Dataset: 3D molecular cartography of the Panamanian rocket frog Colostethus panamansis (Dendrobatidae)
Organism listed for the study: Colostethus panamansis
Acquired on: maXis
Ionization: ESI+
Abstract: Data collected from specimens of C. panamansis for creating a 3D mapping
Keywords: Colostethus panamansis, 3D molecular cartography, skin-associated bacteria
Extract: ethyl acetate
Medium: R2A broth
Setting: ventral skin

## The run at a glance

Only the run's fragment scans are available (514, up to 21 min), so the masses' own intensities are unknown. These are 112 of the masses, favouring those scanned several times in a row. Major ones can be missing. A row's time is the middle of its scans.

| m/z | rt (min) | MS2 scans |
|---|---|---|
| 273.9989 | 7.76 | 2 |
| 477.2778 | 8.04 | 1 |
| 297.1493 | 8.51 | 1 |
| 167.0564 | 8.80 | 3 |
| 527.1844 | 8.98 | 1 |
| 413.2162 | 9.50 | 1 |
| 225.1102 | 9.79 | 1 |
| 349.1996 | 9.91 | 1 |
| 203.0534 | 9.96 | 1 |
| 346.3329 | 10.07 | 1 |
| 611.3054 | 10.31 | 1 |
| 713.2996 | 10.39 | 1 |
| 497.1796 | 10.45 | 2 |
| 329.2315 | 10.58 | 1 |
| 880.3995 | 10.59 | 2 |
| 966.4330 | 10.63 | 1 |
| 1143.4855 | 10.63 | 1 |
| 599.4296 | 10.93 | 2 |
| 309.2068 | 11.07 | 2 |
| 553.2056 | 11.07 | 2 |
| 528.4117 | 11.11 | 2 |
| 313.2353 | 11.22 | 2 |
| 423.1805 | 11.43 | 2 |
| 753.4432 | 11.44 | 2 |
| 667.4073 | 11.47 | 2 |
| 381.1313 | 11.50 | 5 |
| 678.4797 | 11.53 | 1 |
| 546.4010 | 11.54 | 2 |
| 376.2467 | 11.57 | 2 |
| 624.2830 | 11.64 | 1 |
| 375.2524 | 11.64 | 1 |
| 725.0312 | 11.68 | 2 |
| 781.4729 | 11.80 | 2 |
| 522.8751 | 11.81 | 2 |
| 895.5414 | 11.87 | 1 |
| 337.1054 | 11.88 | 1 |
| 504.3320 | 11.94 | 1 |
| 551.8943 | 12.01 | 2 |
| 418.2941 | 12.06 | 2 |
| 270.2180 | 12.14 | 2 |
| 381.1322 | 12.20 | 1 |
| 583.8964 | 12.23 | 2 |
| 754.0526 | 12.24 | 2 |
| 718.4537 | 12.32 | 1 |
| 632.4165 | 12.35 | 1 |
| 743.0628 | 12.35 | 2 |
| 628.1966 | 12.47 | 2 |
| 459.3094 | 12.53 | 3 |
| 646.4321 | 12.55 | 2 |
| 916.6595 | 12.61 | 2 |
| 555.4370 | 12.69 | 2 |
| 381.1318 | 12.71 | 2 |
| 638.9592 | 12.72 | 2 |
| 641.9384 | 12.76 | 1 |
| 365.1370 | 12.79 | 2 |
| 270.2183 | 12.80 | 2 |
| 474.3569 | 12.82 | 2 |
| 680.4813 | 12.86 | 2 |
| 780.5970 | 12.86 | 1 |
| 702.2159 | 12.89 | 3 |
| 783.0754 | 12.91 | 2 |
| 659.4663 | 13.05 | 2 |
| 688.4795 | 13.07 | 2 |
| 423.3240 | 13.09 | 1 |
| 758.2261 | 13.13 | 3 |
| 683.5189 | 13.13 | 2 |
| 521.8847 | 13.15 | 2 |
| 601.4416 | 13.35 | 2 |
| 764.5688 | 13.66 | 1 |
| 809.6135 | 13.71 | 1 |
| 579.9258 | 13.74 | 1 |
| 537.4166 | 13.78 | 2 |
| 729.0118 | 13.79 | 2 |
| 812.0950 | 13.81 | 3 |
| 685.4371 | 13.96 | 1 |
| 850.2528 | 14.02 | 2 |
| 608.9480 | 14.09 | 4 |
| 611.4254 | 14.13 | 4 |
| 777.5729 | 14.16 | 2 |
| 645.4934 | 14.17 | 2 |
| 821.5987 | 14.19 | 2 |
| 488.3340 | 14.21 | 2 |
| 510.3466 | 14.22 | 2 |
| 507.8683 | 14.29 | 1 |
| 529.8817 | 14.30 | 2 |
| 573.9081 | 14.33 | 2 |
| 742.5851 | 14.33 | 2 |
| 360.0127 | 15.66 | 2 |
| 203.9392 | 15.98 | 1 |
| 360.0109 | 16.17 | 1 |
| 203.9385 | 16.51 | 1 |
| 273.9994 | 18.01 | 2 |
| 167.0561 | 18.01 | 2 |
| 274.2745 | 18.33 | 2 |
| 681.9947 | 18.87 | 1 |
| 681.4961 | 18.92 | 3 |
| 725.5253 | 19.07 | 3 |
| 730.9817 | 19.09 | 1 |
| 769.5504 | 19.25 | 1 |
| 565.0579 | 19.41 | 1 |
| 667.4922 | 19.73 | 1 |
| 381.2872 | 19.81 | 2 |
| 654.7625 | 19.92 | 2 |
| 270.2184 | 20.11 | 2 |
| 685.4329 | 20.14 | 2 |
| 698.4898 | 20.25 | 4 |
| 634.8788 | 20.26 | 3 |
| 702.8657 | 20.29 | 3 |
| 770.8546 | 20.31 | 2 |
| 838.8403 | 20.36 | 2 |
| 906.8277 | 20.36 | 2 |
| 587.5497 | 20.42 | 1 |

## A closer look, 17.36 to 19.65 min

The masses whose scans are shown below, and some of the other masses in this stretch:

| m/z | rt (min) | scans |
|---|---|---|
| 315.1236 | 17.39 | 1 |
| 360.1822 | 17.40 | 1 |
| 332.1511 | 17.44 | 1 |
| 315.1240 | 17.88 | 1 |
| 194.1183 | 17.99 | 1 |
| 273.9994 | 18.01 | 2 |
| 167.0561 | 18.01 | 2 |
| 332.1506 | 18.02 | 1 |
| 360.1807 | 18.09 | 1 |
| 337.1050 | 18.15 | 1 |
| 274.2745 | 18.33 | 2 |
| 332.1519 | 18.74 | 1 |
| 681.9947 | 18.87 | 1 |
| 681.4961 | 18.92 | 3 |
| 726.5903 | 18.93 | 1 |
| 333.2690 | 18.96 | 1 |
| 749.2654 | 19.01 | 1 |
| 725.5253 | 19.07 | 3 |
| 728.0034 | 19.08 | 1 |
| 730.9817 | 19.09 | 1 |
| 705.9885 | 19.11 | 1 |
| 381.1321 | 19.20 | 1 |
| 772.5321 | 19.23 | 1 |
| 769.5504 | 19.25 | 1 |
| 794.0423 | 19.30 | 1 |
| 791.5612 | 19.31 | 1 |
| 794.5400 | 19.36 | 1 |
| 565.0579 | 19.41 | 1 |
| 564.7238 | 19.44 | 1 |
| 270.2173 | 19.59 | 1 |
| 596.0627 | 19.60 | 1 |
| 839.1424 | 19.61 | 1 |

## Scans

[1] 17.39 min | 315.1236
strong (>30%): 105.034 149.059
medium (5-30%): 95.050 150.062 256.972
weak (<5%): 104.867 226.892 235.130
Likely Diethylene glycol dibenzoate, O=C(OCCOCCOC(=O)c1ccccc1)c1ccccc1 or a close isomer (C18H18O5, [M+H]+). Confidence 0.88.
Structure candidates for C18H18O5 [M+H]+, most likely first:
  Diethylene glycol dibenzoate, O=C(OCCOCCOC(=O)c1ccccc1)c1ccccc1 (0.41)
  none of these (0.59)
Peaks:
  m/z 95.050 C6H7O+
  m/z 105.034 C7H5O+
  m/z 149.059 C9H9O2+ (C9H10O3 lost)

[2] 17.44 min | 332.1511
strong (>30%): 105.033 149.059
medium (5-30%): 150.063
Likely Diethylene glycol dibenzoate, O=C(OCCOCCOC(=O)c1ccccc1)c1ccccc1 or a close isomer (C18H18O5, [M+NH4]+). Confidence 0.87. Class: Benzene and substituted derivatives.
Structure candidates for C18H18O5 [M+NH4]+, most likely first:
  Diethylene glycol dibenzoate, O=C(OCCOCCOC(=O)c1ccccc1)c1ccccc1 (0.48)
  none of these (0.52)
Peaks:
  m/z 105.033 C7H5O+
  m/z 149.059 C9H9O2+ (C9H13NO3 lost)

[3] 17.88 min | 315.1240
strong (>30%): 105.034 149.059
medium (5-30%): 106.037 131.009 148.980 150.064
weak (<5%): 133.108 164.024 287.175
Likely Diethylene glycol dibenzoate, O=C(OCCOCCOC(=O)c1ccccc1)c1ccccc1 or a close isomer (C18H18O5, [M+H]+). Confidence 0.88.
Structure candidates for C18H18O5 [M+H]+, most likely first:
  Diethylene glycol dibenzoate, O=C(OCCOCCOC(=O)c1ccccc1)c1ccccc1 (0.44)
  none of these (0.56)
Peaks:
  m/z 105.034 C7H5O+
  m/z 149.059 C9H9O2+ (C9H10O3 lost)

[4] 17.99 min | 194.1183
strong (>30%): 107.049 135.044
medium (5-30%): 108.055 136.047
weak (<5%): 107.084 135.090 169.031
Ion formula C11H16NO2+; adduct and structure open. This scan alone may not settle the call. Confidence 0.98.
Peaks:
  m/z 107.049 C7H7O+ (C4H9NO lost)
  m/z 107.084 C8H11+ (C3H5NO2 lost)
  m/z 135.044 C8H7O2+ (C3H9N lost)

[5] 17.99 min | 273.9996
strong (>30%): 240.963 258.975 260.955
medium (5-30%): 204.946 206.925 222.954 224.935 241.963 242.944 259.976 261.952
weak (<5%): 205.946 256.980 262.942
Likely inorganic or metal-containing ion. Confidence 0.80.

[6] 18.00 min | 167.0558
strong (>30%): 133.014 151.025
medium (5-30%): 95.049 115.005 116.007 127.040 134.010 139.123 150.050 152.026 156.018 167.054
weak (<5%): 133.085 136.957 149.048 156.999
Likely formula C5H10O6 ([M+H]+, ion C5H11O6+). This scan alone may not settle the call. Confidence 0.75.
Peaks:
  m/z 133.014 C4H5O5+
  m/z 151.025 C4H7O6+ (CH4 lost)
  m/z 167.054 C5H11O6+ (precursor)

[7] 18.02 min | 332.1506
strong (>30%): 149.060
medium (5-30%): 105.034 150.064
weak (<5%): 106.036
Likely Diethylene glycol dibenzoate, O=C(OCCOCCOC(=O)c1ccccc1)c1ccccc1 or a close isomer (C18H18O5, [M+NH4]+). Confidence 0.88. Class: Benzene and substituted derivatives.
Structure candidates for C18H18O5 [M+NH4]+, most likely first:
  Diethylene glycol dibenzoate, O=C(OCCOCCOC(=O)c1ccccc1)c1ccccc1 (0.48)
  none of these (0.52)
Peaks:
  m/z 105.034 C7H5O+
  m/z 149.060 C9H9O2+ (C9H13NO3 lost)

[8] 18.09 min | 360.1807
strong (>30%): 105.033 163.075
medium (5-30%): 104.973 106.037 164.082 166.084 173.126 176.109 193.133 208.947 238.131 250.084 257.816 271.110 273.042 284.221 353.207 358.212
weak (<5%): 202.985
Likely Di(propylene glycol) dibenzoate, CC(COCC(C)OC(=O)c1ccccc1)OC(=O)c1ccccc1 or a close isomer (C20H22O5, [M+NH4]+). Confidence 0.79. Class: Benzene and substituted derivatives.
Structure candidates for C20H22O5 [M+NH4]+, most likely first:
  Di(propylene glycol) dibenzoate, CC(COCC(C)OC(=O)c1ccccc1)OC(=O)c1ccccc1 (0.33)
  2-(2-benzoyloxypropoxy)propyl benzoate, CC(COC(=O)c1ccccc1)OCC(C)OC(=O)c1ccccc1 (0.14)
  2-(1-benzoyloxypropan-2-yloxy)propyl benzoate, CC(COC(=O)c1ccccc1)OC(C)COC(=O)c1ccccc1 (0.06)
  3-(3-benzoyloxypropoxy)propyl benzoate, O=C(OCCCOCCCOC(=O)c1ccccc1)c1ccccc1 (0.04)
  none of these (0.43)
Peaks:
  m/z 105.033 C7H5O+
  m/z 163.075 C10H11O2+ (C10H15NO3 lost)
  m/z 176.109 C11H14NO+ (C9H12O4 lost)
  m/z 271.110 C20H15O+

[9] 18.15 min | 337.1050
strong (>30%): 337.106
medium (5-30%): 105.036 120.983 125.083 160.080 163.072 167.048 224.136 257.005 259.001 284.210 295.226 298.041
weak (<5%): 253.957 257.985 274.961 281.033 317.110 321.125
Ion formula C18H18NaO5+; adduct and structure open. This ion alone may not settle the call.

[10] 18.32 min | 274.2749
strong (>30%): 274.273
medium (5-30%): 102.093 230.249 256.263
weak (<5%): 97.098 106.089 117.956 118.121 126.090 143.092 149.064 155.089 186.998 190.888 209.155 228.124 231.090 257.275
Ion formula C16H36NO2+; adduct and structure open.

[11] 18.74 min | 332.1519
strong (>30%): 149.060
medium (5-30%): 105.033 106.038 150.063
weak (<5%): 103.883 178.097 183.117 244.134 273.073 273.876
Likely Diethylene glycol dibenzoate, O=C(OCCOCCOC(=O)c1ccccc1)c1ccccc1 or a close isomer (C18H18O5, [M+NH4]+). Confidence 0.85. Class: Benzene and substituted derivatives.
Structure candidates for C18H18O5 [M+NH4]+, most likely first:
  Diethylene glycol dibenzoate, O=C(OCCOCCOC(=O)c1ccccc1)c1ccccc1 (0.47)
  none of these (0.53)
Peaks:
  m/z 105.033 C7H5O+
  m/z 149.060 C9H9O2+ (C9H13NO3 lost)
  m/z 183.117 C14H15+ (C4H7NO5 lost)
  m/z 244.134 C15H18NO2+ (C3H4O3 lost)
  m/z 273.073 C15H13O5+ (C3H9N lost)

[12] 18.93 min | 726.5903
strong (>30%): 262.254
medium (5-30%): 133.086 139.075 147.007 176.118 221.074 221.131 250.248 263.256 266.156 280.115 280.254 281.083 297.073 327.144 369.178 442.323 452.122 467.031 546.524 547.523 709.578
Likely the lipid HexCer 36:2;O2 (C42H79NO8, [M+H]+). Confidence 0.83.
Peaks:
  m/z 139.075 C8H11O2+
  m/z 221.131 C17H17+
  m/z 262.254 C18H32N+
  m/z 266.156 C18H20NO+
  m/z 327.144 C16H23O7+
  m/z 546.524 C36H68NO2+ (C6H12O6 lost)
  m/z 547.523 C40H67+

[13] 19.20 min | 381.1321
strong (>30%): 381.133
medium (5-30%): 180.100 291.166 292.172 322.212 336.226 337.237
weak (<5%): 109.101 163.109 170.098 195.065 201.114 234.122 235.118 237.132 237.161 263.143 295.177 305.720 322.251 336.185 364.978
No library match. No confident formula.

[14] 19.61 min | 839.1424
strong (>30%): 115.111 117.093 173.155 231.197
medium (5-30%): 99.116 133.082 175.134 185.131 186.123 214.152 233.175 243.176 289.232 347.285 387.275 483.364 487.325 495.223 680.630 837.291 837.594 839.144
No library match. No confident formula. By mass alone: 99.116 C7H15+.

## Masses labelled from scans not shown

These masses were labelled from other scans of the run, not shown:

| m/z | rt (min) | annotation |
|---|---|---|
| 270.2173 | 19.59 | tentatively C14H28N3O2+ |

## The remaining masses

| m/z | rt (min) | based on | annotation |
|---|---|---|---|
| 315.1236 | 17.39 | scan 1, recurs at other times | likely Diethylene glycol dibenzoate or an isomer, C18H18O5 [M+H]+, usually a lab contaminant (perhaps background, or a peak's tail) |
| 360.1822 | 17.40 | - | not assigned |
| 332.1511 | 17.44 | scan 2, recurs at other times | likely Diethylene glycol dibenzoate or an isomer, C18H18O5 [M+NH4]+, usually a lab contaminant (perhaps background, or a peak's tail) |
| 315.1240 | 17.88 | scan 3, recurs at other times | likely Diethylene glycol dibenzoate or an isomer, C18H18O5 [M+H]+, usually a lab contaminant (perhaps background, or a peak's tail) |
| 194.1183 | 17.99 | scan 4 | probably C11H16NO2+ |
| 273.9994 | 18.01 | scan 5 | probably an inorganic or metal-containing ion |
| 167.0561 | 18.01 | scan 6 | probably C5H10O6 [M+H]+ |
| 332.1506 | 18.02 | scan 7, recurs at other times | likely Diethylene glycol dibenzoate or an isomer, C18H18O5 [M+NH4]+, usually a lab contaminant (perhaps background, or a peak's tail) |
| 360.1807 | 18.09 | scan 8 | likely Di(propylene glycol) dibenzoate or an isomer, C20H22O5 [M+NH4]+, usually a lab contaminant |
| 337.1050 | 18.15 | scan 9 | probably C18H18NaO5+ |
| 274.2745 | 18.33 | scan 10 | probably C16H36NO2+ |
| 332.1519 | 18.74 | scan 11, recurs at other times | likely Diethylene glycol dibenzoate or an isomer, C18H18O5 [M+NH4]+, usually a lab contaminant (perhaps background, or a peak's tail) |
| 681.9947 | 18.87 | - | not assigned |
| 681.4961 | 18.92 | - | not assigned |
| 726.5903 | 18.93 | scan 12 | likely HexCer 36:2;O2, C42H79NO8 [M+H]+ |
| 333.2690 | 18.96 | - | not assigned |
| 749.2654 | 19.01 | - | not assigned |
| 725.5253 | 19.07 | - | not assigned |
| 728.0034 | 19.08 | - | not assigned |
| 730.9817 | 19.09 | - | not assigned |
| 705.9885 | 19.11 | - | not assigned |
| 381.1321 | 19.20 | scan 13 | not assigned |
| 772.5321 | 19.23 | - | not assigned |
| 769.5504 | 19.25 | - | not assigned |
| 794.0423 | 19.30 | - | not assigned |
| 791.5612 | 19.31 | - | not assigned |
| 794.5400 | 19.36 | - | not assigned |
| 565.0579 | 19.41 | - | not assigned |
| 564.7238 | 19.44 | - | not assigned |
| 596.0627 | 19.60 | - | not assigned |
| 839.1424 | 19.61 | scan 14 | not assigned |